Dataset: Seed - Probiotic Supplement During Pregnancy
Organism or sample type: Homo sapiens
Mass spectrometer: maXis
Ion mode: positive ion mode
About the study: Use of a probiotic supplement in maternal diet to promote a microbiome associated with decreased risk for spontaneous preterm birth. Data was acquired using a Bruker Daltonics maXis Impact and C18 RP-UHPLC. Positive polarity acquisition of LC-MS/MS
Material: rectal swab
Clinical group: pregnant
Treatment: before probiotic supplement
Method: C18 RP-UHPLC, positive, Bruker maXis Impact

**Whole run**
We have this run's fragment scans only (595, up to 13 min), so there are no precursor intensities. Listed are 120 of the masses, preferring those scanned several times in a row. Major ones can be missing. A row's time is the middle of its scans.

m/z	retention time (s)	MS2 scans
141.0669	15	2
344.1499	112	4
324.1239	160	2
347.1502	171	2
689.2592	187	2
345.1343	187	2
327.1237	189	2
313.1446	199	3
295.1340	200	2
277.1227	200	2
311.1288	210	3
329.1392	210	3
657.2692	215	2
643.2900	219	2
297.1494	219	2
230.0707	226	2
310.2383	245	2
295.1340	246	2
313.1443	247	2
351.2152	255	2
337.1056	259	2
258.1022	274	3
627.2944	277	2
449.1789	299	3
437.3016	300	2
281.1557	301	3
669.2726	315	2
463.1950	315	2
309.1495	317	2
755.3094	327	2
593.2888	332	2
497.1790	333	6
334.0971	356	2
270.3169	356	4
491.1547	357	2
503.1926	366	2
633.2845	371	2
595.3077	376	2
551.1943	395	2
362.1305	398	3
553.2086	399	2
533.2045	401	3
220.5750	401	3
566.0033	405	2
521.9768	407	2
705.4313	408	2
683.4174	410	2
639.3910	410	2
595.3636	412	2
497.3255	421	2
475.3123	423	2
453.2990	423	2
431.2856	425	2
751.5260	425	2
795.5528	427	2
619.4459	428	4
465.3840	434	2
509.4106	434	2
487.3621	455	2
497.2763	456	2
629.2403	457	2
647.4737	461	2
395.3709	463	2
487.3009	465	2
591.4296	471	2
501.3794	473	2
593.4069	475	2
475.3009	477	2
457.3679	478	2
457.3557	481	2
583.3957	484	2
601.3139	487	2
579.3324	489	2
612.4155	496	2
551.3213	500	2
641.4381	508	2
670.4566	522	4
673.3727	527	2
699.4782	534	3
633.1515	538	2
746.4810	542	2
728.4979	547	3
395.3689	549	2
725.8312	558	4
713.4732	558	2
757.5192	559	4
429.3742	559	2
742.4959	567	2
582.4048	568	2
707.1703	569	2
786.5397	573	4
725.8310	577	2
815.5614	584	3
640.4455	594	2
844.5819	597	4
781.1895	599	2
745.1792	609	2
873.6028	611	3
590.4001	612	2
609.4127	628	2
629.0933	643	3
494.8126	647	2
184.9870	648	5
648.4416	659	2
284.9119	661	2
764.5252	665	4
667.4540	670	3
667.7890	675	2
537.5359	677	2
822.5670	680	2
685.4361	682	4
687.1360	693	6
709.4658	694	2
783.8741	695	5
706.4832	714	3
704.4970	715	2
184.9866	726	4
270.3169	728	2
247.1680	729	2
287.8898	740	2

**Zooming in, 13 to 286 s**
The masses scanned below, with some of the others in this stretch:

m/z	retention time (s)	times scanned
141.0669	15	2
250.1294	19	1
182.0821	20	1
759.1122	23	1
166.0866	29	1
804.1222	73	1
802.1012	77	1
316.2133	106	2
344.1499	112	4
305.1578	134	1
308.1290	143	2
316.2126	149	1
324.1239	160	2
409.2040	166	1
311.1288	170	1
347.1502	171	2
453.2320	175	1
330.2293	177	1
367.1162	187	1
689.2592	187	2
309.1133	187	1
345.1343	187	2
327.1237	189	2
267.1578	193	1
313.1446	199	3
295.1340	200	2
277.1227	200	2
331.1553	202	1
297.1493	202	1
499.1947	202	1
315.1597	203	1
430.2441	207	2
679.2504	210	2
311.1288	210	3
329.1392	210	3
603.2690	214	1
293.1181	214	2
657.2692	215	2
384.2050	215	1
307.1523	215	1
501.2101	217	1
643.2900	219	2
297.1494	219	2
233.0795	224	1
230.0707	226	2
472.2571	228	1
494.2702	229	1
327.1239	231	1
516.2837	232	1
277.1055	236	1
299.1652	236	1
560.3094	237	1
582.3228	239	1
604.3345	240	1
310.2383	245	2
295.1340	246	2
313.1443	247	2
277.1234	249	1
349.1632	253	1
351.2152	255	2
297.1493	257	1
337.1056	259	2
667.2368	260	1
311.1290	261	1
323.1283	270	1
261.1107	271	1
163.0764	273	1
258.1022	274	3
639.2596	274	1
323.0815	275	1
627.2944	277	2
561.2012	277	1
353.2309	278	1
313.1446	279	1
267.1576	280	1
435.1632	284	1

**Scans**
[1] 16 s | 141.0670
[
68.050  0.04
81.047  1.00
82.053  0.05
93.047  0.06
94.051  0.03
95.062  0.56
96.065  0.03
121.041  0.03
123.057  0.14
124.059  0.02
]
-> Likely imidazole propionate, O=C(O)CCc1c[nH]cn1 (C6H8N2O2, [M+H]+).
Peak formulas, by exact mass:
- 123.057 C6H7N2O+ (loss of H2O)
- 95.062 C5H7N2+ (loss of CH2O2)
- 93.047 C5H5N2+ (loss of CH4O2)
- 81.047 C4H5N2+ from *Cc1c[nH]cn1
- 68.050 C4H6N+ (loss of C2H3NO2)
Chance of each structure for C6H8N2O2 [M+H]+:
- 71% imidazole propionate, O=C(O)CCc1c[nH]cn1
- 29% something else

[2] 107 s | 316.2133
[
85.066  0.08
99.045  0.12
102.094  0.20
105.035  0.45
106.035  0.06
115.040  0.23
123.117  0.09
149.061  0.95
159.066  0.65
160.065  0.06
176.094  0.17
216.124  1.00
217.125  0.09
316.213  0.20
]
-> Tentatively COC(=O)CCC(=O)OCCN1C(C)(C)CC(O)CC1(C)C or a related isomer (C16H29NO5, [M+H]+).
Peak formulas, by exact mass:
- 316.213 C16H30NO5+ precursor
- 216.124 C10H18NO4+
- 176.094 C7H14NO4+
- 159.066 C7H11O4+
- 149.061 C9H9O2+
- 123.117 C9H15+
- 115.040 C5H7O3+
- 105.035 C7H5O+
- 99.045 C5H7O2+
- 85.066 C5H9O+
Chance of each structure for C16H29NO5 [M+H]+:
- 41% COC(=O)CCC(=O)OCCN1C(C)(C)CC(O)CC1(C)C
- 7% C=C(CC(=O)OC)OOCCN1C(C)(C)CC(O)CC1(C)C
- 5% COC(=O)CCC(=O)OCCN1C(C)(C)CCC(O)C1(C)C
- 47% something else

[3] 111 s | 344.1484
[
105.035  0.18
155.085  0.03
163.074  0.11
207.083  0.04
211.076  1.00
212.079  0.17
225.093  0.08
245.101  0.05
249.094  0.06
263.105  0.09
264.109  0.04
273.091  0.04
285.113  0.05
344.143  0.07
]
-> Probably not a sample metabolite as such: calcium adduct ion, CaC13H26N3O5+.

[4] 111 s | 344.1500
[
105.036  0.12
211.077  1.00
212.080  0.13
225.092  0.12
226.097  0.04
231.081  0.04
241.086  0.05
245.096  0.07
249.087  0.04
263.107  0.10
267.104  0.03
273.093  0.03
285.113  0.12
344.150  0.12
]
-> Ion formula probably C19H22NO5+.
Peak formulas, by exact mass:
- 344.150 C19H22NO5+ precursor
- 285.113 C17H17O4+ (loss of C2H5NO)
- 263.107 C18H15O2+
- 245.096 C18H13O+
- 241.086 C15H13O3+
- 225.092 C15H13O2+
- 211.077 C14H11O2+

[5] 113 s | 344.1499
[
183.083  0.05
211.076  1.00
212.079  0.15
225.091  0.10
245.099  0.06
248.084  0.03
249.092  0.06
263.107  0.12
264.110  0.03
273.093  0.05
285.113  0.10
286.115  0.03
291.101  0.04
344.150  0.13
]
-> Ion formula probably C19H22NO5+.
Peak formulas, by exact mass:
- 344.150 C19H22NO5+ precursor
- 285.113 C17H17O4+ (loss of C2H5NO)
- 273.093 C19H13O2+
- 263.107 C18H15O2+
- 249.092 C17H13O2+
- 245.099 C18H13O+
- 225.091 C15H13O2+
- 211.076 C14H11O2+

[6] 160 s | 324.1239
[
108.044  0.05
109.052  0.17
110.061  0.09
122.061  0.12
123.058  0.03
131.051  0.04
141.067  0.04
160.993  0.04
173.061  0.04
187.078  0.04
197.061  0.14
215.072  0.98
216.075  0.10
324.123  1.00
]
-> Ion formula C19H18NO4+; adduct and structure open.
Peak formulas, by exact mass:
- 324.123 C19H18NO4+ precursor
- 215.072 C13H11O3+
- 197.061 C13H9O2+
- 173.061 C11H9O2+
- 131.051 C9H7O+
- 122.061 C7H8NO+
- 110.061 C6H8NO+
- 108.044 C6H6NO+

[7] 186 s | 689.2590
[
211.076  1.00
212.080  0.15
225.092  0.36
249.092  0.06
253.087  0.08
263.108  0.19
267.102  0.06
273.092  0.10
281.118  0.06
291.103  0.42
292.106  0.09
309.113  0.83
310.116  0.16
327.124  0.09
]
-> Ion formula C38H41O12+; adduct and structure open.
Peak formulas, by exact mass:
- 327.124 C19H19O5+
- 309.113 C19H17O4+
- 291.103 C19H15O3+
- 281.118 C18H17O3+
- 273.092 C19H13O2+
- 267.102 C17H15O3+
- 263.108 C18H15O2+
- 253.087 C16H13O3+
- 249.092 C17H13O2+
- 225.092 C15H13O2+
- 211.076 C14H11O2+
Chance of each structure for C19H20O6 [2M+H]+:
- 27% carpinontriol B, O=C1CCc2ccc(O)c(c2)-c2cc(ccc2O)CC(O)C(O)C1O
- 15% Carpinontriol A, O=C1CC(O)C(O)Cc2ccc(O)c(c2)-c2cc(ccc2O)CC1O
- 4% O=C1CC(O)Cc2ccc(O)c(c2)-c2cc(ccc2O)CC(O)C1O
- 54% something else

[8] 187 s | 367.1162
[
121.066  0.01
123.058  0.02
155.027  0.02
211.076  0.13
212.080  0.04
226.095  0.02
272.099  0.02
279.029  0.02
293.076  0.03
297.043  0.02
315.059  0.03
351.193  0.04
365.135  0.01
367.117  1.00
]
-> Ion C19H20NaO6+, likely [M+Na]+ of C19H20O6; structure open. Another ion of the same compound would help confirm this.
Peak formulas, by exact mass:
- 367.117 C19H20NaO6+ precursor
- 293.076 C16H14NaO4+ (loss of C3H6O2)
- 279.029 C14H8NaO5+ (loss of C5H12O)
- 211.076 C14H11O2+
- 121.066 C8H9O+

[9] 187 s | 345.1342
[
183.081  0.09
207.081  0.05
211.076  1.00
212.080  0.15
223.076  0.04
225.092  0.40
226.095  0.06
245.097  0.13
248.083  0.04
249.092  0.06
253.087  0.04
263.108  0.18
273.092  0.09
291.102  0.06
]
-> Comes out with scan 8, and together they fit one molecule, C19H20O6, as [M+Na]+ there and [M+H]+ here. So this ion is probably C19H21O6+.
Peak formulas, by exact mass:
- 291.102 C19H15O3+ (loss of 3 H2O)
- 273.092 C19H13O2+
- 263.108 C18H15O2+
- 249.092 C17H13O2+
- 245.097 C18H13O+
- 225.092 C15H13O2+
- 223.076 C15H11O2+
- 211.076 C14H11O2+
- 207.081 C15H11O+
- 183.081 C13H11O+
Chance of each structure for C19H20O6 [M+H]+:
- 13% carpinontriol B, O=C1CCc2ccc(O)c(c2)-c2cc(ccc2O)CC(O)C(O)C1O
- 11% Carpinontriol A, O=C1CC(O)C(O)Cc2ccc(O)c(c2)-c2cc(ccc2O)CC1O
- 4% O=C1CC(O)Cc2ccc(O)c(c2)-c2cc(ccc2O)CC(O)C1O
- 72% something else

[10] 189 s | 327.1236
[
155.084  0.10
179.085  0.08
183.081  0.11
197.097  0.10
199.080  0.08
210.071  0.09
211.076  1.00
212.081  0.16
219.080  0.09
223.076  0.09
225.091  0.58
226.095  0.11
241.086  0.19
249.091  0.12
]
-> Ion C19H19O5+, likely [M+H]+ of C19H18O5; structure open.
Peak formulas, by exact mass:
- 249.091 C17H13O2+ (loss of C2H6O3)
- 241.086 C15H13O3+ (loss of C4H6O2)
- 225.091 C15H13O2+
- 223.076 C15H11O2+
- 219.080 C16H11O+
- 211.076 C14H11O2+
- 197.097 C14H13O+
- 183.081 C13H11O+
- 179.085 C14H11+
- 155.084 C12H11+
Chance of each structure for C19H18O5 [M+H]+:
- 11% O=C1CCc2ccc(O)c(c2)-c2cc(ccc2O)CCC(=O)C1O
- 89% something else

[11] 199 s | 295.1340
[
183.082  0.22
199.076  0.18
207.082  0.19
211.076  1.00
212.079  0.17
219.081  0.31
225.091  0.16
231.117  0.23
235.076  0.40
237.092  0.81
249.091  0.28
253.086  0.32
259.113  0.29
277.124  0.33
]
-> Ion formula C19H19O3+; adduct and structure open.
Peak formulas, by exact mass:
- 277.124 C19H17O2+ (loss of H2O)
- 259.113 C19H15O+ (loss of 2 H2O)
- 253.086 C16H13O3+ (loss of C3H6)
- 249.091 C17H13O2+ (loss of C2H6O)
- 237.092 C16H13O2+ (loss of C3H6O)
- 235.076 C16H11O2+ (loss of C3H8O)
- 231.117 C18H15+ (loss of CH2O2 + H2O)
- 225.091 C15H13O2+ (loss of C4H6O)
- 219.081 C16H11O+ (loss of C3H8O2)
- 211.076 C14H11O2+ (loss of C5H8O)
- 207.082 C15H11O+ (loss of C4H8O2)
- 199.076 C13H11O2+ (loss of C6H8O)
- 183.082 C13H11O+

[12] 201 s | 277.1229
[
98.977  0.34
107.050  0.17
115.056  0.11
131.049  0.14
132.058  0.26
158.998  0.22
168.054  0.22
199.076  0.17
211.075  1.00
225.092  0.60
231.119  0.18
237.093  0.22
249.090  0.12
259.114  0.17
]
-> Ion formula C19H17O2+; adduct and structure open.
Peak formulas, by exact mass:
- 259.114 C19H15O+ (loss of H2O)
- 249.090 C17H13O2+ (loss of C2H4)
- 237.093 C16H13O2+ (loss of C3H4)
- 231.119 C18H15+ (loss of CH2O2)
- 225.092 C15H13O2+ (loss of C4H4)
- 211.075 C14H11O2+ (loss of C5H6)
- 199.076 C13H11O2+ (loss of C6H6)
- 131.049 C9H7O+
- 115.056 C9H7+
- 107.050 C7H7O+

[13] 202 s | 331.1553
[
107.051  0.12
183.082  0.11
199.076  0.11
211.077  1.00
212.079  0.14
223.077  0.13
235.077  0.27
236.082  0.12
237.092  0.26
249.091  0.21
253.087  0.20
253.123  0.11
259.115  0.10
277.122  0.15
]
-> Tentatively Oc1ccc2cc1-c1cc(ccc1O)CC(O)C(O)CCC(O)C2 or a related isomer (C19H22O5, [M+H]+).
Peak formulas, by exact mass:
- 277.122 C19H17O2+ (loss of 3 H2O)
- 259.115 C19H15O+
- 253.123 C17H17O2+ (loss of C2H6O3)
- 253.087 C16H13O3+
- 249.091 C17H13O2+
- 237.092 C16H13O2+
- 235.077 C16H11O2+
- 211.077 C14H11O2+
- 199.076 C13H11O2+
- 183.082 C13H11O+
- 107.051 C7H7O+
Chance of each structure for C19H22O5 [M+H]+:
- 13% Oc1ccc2cc1-c1cc(ccc1O)CC(O)C(O)CCC(O)C2
- 5% Oc1ccc2cc1-c1cc(ccc1O)CC(O)C(O)CC(O)CC2
- 82% something else

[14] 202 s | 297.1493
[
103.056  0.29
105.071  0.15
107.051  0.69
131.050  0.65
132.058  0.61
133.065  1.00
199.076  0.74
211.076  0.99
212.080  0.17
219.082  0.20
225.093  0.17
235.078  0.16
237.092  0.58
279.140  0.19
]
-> Ion formula C19H21O3+; adduct and structure open.
Peak formulas, by exact mass:
- 279.140 C19H19O2+ (loss of H2O)
- 237.092 C16H13O2+ (loss of C3H8O)
- 235.078 C16H11O2+
- 225.093 C15H13O2+ (loss of C4H8O)
- 219.082 C16H11O+
- 211.076 C14H11O2+ (loss of C5H10O)
- 199.076 C13H11O2+ (loss of C6H10O)
- 133.065 C9H9O+
- 131.050 C9H7O+
- 107.051 C7H7O+
- 105.071 C8H9+
- 103.056 C8H7+

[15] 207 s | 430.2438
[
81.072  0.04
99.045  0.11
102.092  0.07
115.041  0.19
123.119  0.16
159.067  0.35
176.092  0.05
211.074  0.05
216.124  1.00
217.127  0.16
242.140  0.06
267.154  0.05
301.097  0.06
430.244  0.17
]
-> Likely COC(=O)CCC(=O)OCCN1C(C)(C)CC(OC(=O)CCC(=O)OC)CC1(C)C (C21H35NO8, [M+H]+).
Peak formulas, by exact mass:
- 430.244 C21H36NO8+ precursor
- 242.140 C12H20NO4+
- 216.124 C10H18NO4+
- 211.074 C14H11O2+
- 176.092 C7H14NO4+
- 159.067 C7H11O4+ from *CCOC(=O)CCC(=O)OC
- 123.119 C9H15+
- 115.041 C5H7O3+ from *C(=O)CCC(=O)OC
- 102.092 C5H12NO+
- 99.045 C5H7O2+
Chance of each structure for C21H35NO8 [M+H]+:
- 78% COC(=O)CCC(=O)OCCN1C(C)(C)CC(OC(=O)CCC(=O)OC)CC1(C)C
- 22% something else

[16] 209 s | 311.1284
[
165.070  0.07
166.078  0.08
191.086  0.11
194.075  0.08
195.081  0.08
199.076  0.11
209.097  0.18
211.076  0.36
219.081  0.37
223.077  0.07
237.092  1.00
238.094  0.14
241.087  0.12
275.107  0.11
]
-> Ion formula C19H19O4+; adduct and structure open.
Peak formulas, by exact mass:
- 275.107 C19H15O2+ (loss of 2 H2O)
- 241.087 C15H13O3+ (loss of C4H6O)
- 237.092 C16H13O2+ (loss of C3H6O2)
- 223.077 C15H11O2+ (loss of C4H8O2)
- 219.081 C16H11O+ (loss of C3H8O3)
- 211.076 C14H11O2+
- 209.097 C15H13O+
- 199.076 C13H11O2+
- 195.081 C14H11O+
- 191.086 C15H11+
- 165.070 C13H9+

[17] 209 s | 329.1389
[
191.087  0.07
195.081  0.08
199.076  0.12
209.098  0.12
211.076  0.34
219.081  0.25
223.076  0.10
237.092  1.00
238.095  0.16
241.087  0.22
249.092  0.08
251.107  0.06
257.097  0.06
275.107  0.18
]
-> Ion C19H21O5+, likely [M+H]+ of C19H20O5; structure open.
Peak formulas, by exact mass:
- 275.107 C19H15O2+ (loss of 3 H2O)
- 257.097 C19H13O+
- 251.107 C17H15O2+ (loss of C2H6O3)
- 249.092 C17H13O2+
- 241.087 C15H13O3+ (loss of C4H8O2)
- 237.092 C16H13O2+ (loss of C3H8O3)
- 223.076 C15H11O2+
- 219.081 C16H11O+
- 211.076 C14H11O2+
- 209.098 C15H13O+
- 199.076 C13H11O2+
- 195.081 C14H11O+
- 191.087 C15H11+

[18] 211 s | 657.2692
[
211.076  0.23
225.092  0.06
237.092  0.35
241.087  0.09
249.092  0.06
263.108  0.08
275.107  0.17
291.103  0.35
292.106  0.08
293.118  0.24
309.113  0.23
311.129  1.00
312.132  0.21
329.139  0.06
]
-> Appears at about the same time as scan 17, and together they fit one molecule, C19H20O5, as [M+H]+ there and [2M+H]+ here. The ion is then C38H41O10+.
Peak formulas, by exact mass:
- 329.139 C19H21O5+
- 311.129 C19H19O4+
- 309.113 C19H17O4+
- 293.118 C19H17O3+
- 291.103 C19H15O3+
- 275.107 C19H15O2+
- 263.108 C18H15O2+
- 249.092 C17H13O2+
- 241.087 C15H13O3+
- 237.092 C16H13O2+
- 225.092 C15H13O2+
- 211.076 C14H11O2+

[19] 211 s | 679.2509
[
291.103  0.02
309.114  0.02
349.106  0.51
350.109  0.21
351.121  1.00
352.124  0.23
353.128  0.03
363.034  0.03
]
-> Appears at about the same time as scan 17, and the two masses fit one molecule, C19H20O5, as [M+H]+ there and [2M+Na]+ here. The ion is then C38H40NaO10+.

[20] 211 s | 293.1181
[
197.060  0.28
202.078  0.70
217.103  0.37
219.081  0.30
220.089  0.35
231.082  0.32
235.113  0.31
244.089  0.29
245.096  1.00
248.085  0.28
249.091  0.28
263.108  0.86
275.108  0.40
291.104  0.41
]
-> Comes out with scan 17, and together they fit one molecule, C19H20O5, as [M+H]+ there and [M+H-2H2O]+ here. So this ion is probably C19H17O3+.
Peak formulas, by exact mass:
- 275.108 C19H15O2+ (loss of H2O)
- 263.108 C18H15O2+ (loss of CH2O)
- 249.091 C17H13O2+ (loss of C2H4O)
- 245.096 C18H13O+ (loss of CH4O2)
- 235.113 C17H15O+ (loss of C2H2O2)
- 231.082 C17H11O+ (loss of C2H6O2)
- 219.081 C16H11O+ (loss of C3H6O2)
- 217.103 C17H13+ (loss of C2H4O3)
- 197.060 C13H9O2+ (loss of C6H8O)

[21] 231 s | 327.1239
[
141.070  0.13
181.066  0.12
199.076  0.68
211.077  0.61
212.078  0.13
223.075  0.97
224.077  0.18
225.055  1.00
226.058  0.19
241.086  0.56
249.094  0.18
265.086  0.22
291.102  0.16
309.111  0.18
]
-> Ion formula C19H19O5+; adduct and structure open.
Peak formulas, by exact mass:
- 309.111 C19H17O4+ (loss of H2O)
- 291.102 C19H15O3+ (loss of 2 H2O)
- 265.086 C17H13O3+ (loss of C2H6O2)
- 249.094 C17H13O2+ (loss of C2H6O3)
- 241.086 C15H13O3+ (loss of C4H6O2)
- 225.055 C14H9O3+
- 223.075 C15H11O2+
- 211.077 C14H11O2+
- 199.076 C13H11O2+
- 181.066 C13H9O+
- 141.070 C11H9+

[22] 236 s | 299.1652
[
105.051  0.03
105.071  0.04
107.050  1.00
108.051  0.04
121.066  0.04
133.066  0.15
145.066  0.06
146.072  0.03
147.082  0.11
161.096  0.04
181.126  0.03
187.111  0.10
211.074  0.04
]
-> Ion formula C19H23O3+; adduct and structure open.
Peak formulas, by exact mass:
- 211.074 C14H11O2+ (loss of C5H12O)
- 187.111 C13H15O+
- 161.096 C11H13O+
- 147.082 C10H11O+
- 145.066 C10H9O+
- 133.066 C9H9O+
- 107.050 C7H7O+
- 105.071 C8H9+
Chance of each structure for C19H22O3 [M+H]+:
- 15% 1,7-bis(4-hydroxyphenyl)-(6E)-6-hepten-3-ol, Oc1ccc(C=CCCC(O)CCc2ccc(O)cc2)cc1
- 9% Oc1ccc(CCC2CCCC(c3ccc(O)cc3)O2)cc1
- 76% something else

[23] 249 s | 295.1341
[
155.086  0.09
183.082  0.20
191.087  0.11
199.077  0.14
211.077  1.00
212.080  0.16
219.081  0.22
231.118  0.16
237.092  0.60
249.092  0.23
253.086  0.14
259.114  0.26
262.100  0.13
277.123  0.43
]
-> Ion formula C19H19O3+; adduct and structure open.
Peak formulas, by exact mass:
- 277.123 C19H17O2+ (loss of H2O)
- 259.114 C19H15O+ (loss of 2 H2O)
- 253.086 C16H13O3+ (loss of C3H6)
- 249.092 C17H13O2+ (loss of C2H6O)
- 237.092 C16H13O2+ (loss of C3H6O)
- 231.118 C18H15+ (loss of CH2O2 + H2O)
- 219.081 C16H11O+ (loss of C3H8O2)
- 211.077 C14H11O2+ (loss of C5H8O)
- 199.077 C13H11O2+ (loss of C6H8O)
- 191.087 C15H11+
- 183.082 C13H11O+
- 155.086 C12H11+

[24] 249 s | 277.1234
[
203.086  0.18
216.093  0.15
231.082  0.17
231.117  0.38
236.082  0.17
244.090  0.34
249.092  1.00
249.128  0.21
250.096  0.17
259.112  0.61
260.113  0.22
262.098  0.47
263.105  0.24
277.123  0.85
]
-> Ion formula C19H17O2+; adduct and structure open.
Peak formulas, by exact mass:
- 277.123 C19H17O2+ precursor
- 263.105 C18H15O2+ (loss of CH2)
- 259.112 C19H15O+ (loss of H2O)
- 249.128 C18H17O+ (loss of CO)
- 249.092 C17H13O2+ (loss of C2H4)
- 231.117 C18H15+ (loss of CH2O2)
- 231.082 C17H11O+ (loss of C2H6O)
- 203.086 C16H11+ (loss of C3H6O2)

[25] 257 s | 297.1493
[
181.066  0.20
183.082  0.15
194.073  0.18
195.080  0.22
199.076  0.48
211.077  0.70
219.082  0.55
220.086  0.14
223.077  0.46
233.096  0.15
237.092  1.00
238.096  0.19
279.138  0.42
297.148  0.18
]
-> Ion formula C19H21O3+; adduct and structure open.
Peak formulas, by exact mass:
- 297.148 C19H21O3+ precursor
- 279.138 C19H19O2+ (loss of H2O)
- 237.092 C16H13O2+ (loss of C3H8O)
- 233.096 C17H13O+
- 223.077 C15H11O2+ (loss of C4H10O)
- 219.082 C16H11O+
- 211.077 C14H11O2+ (loss of C5H10O)
- 199.076 C13H11O2+ (loss of C6H10O)
- 195.080 C14H11O+
- 183.082 C13H11O+
- 181.066 C13H9O+

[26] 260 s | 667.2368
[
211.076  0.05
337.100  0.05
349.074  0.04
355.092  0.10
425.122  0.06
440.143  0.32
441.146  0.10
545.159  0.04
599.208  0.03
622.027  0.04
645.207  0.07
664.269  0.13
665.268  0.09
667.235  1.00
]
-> Ion formula probably C33H40NaO13+.
Peak formulas, by exact mass:
- 667.235 C33H40NaO13+ precursor
- 545.159 C25H30NaO12+
- 355.092 C21H16NaO4+
Chance of each structure for C33H40O13 [M+Na]+:
- 26% COc1cc(C2OCC3C(c4cc(OC)c(OC(CO)C(O)c5ccc(OC)c(O)c5OC)c(OC)c4)OCC23)cc(OC)c1O
- 9% COc1cc(C(O)C(CO)Oc2c(OC)cc(C3OCC4C(c5cc(OC)c(O)c(OC)c5)OCC34)cc2OC)cc(OC)c1O
- 65% something else

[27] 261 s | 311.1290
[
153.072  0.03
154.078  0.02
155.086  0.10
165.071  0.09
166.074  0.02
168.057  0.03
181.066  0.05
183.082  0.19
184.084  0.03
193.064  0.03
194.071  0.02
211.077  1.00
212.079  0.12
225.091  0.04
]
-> Ion formula C19H19O4+; adduct and structure open. This scan alone may not settle the call.
Peak formulas, by exact mass:
- 211.077 C14H11O2+
- 183.082 C13H11O+
- 181.066 C13H9O+
- 165.071 C13H9+
- 155.086 C12H11+
Chance of each structure for C19H18O4 [M+H]+:
- 5% O=C1CCc2ccc(O)c(c2)-c2cc(ccc2O)CCC(=O)C1 (in silico)
- 5% O=C1C=CC(O)Cc2ccc(O)c(c2)-c2cc(ccc2O)CC1
- 90% something else

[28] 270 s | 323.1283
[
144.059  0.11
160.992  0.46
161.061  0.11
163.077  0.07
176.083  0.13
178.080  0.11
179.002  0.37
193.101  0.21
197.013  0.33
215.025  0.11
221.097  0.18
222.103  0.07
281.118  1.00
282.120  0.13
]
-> Probably not a sample metabolite as such: calcium adduct ion, CaC17H24O2Na+.

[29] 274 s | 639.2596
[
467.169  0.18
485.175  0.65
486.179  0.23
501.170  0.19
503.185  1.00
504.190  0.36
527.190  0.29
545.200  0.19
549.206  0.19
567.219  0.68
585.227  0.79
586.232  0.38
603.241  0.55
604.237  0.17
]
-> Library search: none. No formula scored well. Losses from the precursor: 2 H2O to 603.241, 3 H2O to 585.227.

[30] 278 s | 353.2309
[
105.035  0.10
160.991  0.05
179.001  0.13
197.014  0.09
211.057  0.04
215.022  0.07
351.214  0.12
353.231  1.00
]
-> Ion formula probably C18H34NaO5+. This scan alone may not settle the call.

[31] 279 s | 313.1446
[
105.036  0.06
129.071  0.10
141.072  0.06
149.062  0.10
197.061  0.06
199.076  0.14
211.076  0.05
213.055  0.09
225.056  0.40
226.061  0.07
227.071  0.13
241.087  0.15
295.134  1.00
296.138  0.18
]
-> Ion formula C19H21O4+; adduct and structure open.
Peak formulas, by exact mass:
- 295.134 C19H19O3+ (loss of H2O)
- 241.087 C15H13O3+ (loss of C4H8O)
- 227.071 C14H11O3+ (loss of C5H10O)
- 225.056 C14H9O3+ (loss of C5H12O)
- 213.055 C13H9O3+
- 211.076 C14H11O2+
- 199.076 C13H11O2+
- 197.061 C13H9O2+
- 129.071 C10H9+
- 105.036 C7H5O+

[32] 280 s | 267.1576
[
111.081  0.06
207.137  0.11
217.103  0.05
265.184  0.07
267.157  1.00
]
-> Ion formula probably C15H23O4+. This scan alone may not settle the call.
Peak formulas, by exact mass:
- 267.157 C15H23O4+ precursor
- 207.137 C13H19O2+ (loss of C2H4O2)
- 111.081 C7H11O+

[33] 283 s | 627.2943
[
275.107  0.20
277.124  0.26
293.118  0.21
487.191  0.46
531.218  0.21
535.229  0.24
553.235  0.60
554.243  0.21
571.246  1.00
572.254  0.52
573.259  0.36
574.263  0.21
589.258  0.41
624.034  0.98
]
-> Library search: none. No formula scored well. Losses from the precursor: 3 H2O to 573.259.

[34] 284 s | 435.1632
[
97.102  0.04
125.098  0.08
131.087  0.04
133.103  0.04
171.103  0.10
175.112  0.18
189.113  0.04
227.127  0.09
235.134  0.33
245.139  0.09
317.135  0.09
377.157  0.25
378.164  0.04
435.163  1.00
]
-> Ion formula probably C20H28NaO9+. This scan alone may not settle the call.
Peak formulas, by exact mass:
- 435.163 C20H28NaO9+ precursor
- 317.135 C16H22NaO5+
- 235.134 C14H19O3+
- 189.113 C9H17O4+
- 175.112 C12H15O+
- 171.103 C9H15O3+
- 133.103 C10H13+
- 131.087 C10H11+
- 125.098 C8H13O+
- 97.102 C7H13+

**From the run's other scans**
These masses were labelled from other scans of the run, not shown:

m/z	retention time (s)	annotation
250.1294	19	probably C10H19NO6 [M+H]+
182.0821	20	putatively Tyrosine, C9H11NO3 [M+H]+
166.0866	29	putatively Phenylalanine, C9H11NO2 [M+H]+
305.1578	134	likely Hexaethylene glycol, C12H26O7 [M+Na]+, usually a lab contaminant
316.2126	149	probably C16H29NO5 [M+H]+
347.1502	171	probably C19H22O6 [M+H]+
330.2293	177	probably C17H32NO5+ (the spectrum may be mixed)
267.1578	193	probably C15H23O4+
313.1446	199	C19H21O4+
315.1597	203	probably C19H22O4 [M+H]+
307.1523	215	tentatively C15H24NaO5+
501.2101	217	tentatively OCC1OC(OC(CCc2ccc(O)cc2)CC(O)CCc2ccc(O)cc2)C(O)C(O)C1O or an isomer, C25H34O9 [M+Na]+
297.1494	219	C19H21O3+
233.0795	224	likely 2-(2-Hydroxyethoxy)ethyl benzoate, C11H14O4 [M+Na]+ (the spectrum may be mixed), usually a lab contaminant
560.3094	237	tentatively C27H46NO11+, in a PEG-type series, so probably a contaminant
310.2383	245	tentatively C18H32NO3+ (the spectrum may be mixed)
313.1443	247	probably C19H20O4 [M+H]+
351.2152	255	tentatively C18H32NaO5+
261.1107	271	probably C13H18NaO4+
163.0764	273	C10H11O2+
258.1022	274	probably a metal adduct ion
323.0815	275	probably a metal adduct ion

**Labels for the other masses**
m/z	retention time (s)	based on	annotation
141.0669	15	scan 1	likely imidazole propionate, C6H8N2O2 [M+H]+
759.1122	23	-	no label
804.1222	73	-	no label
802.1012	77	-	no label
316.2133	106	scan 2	tentatively COC(=O)CCC(=O)OCCN1C(C)(C)CC(O)CC1(C)C or an isomer, C16H29NO5 [M+H]+, usually a lab contaminant
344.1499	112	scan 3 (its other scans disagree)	probably a calcium adduct ion
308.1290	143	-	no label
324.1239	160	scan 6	C19H18NO4+
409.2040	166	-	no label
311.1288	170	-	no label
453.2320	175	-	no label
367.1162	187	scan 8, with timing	probably [M+Na]+ of the molecule that gives 345.1343 (C19H20O6)
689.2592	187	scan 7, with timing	probably [2M+H]+ of the molecule that gives 345.1343 (C19H20O6)
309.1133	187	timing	probably [M+H-2H2O]+ of the molecule that gives 345.1343 (C19H20O6)
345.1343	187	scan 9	probably C19H20O6 [M+H]+
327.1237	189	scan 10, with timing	probably [M+H-H2O]+ of the molecule that gives 345.1343 (C19H20O6)
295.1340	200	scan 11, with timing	probably [M+H-2H2O]+ of the molecule that gives 331.1553 (tentatively Oc1ccc2cc1-c1cc(ccc1O)CC(O)C(O)CCC(O)C2 or an isomer)
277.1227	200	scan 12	C19H17O2+
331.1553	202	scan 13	tentatively Oc1ccc2cc1-c1cc(ccc1O)CC(O)C(O)CCC(O)C2 or an isomer, C19H22O5 [M+H]+
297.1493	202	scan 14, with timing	probably [M+H-H2O]+ of the molecule that gives 315.1597 (C19H22O4)
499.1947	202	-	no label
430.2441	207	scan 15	likely COC(=O)CCC(=O)OCCN1C(C)(C)CC(OC(=O)CCC(=O)OC)CC1(C)C, C21H35NO8 [M+H]+, usually a lab contaminant
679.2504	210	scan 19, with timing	probably [2M+Na]+ of the molecule that gives 329.1392 (C19H20O5)
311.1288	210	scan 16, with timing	probably [M+H-H2O]+ of the molecule that gives 329.1392 (C19H20O5)
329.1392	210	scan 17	probably C19H20O5 [M+H]+
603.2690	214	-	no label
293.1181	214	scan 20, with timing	probably [M+H-2H2O]+ of the molecule that gives 329.1392 (C19H20O5)
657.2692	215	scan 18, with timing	probably [2M+H]+ of the molecule that gives 329.1392 (C19H20O5)
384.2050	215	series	probably an ethoxylated polymer, one of a series 44.026 Da apart in neutral mass
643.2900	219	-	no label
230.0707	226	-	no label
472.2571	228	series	probably an ethoxylated polymer, one of a series 44.026 Da apart in neutral mass
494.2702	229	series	probably an ethoxylated polymer, one of a series 44.026 Da apart in neutral mass
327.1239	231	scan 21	C19H19O5+
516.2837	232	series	probably an ethoxylated polymer, one of a series 44.026 Da apart in neutral mass
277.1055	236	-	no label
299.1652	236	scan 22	C19H23O3+
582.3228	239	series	probably an ethoxylated polymer, one of a series 44.026 Da apart in neutral mass
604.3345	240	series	probably an ethoxylated polymer, one of a series 44.026 Da apart in neutral mass
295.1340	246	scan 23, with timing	probably [M+H-H2O]+ of the molecule that gives 313.1443 (C19H20O4)
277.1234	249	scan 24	C19H17O2+
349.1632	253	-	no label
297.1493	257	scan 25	C19H21O3+
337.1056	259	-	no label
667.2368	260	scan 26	tentatively C33H40NaO13+
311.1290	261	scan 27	probably C19H19O4+
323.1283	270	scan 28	probably a calcium adduct ion
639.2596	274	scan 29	no label
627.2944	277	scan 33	no label
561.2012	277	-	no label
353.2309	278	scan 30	tentatively C18H34NaO5+
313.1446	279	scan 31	C19H21O4+
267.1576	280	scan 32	tentatively C15H23O4+
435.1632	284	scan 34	tentatively C20H28NaO9+

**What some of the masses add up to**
- At 187 s, 5 masses probably come from one molecule, C19H20O6: 345.1343 [M+H]+, 367.1162 [M+Na]+, 327.1237 [M+H-H2O]+, 309.1133 [M+H-2H2O]+ and 689.2592 [2M+H]+.
- At 202 s, 2 masses probably come from one molecule, tentatively Oc1ccc2cc1-c1cc(ccc1O)CC(O)C(O)CCC(O)C2 or an isomer (C19H22O5): 331.1553 [M+H]+ and 295.1340 [M+H-2H2O]+.
- At 203 s, 2 masses probably come from one molecule, C19H22O4: 315.1597 [M+H]+ and 297.1493 [M+H-H2O]+.
- At 210 s, 5 masses probably come from one molecule, C19H20O5: 329.1392 [M+H]+, 311.1288 [M+H-H2O]+, 293.1181 [M+H-2H2O]+, 657.2692 [2M+H]+ and 679.2504 [2M+Na]+.
- At 247 s, 2 masses probably come from one molecule, C19H20O4: 313.1443 [M+H]+ and 295.1340 [M+H-H2O]+.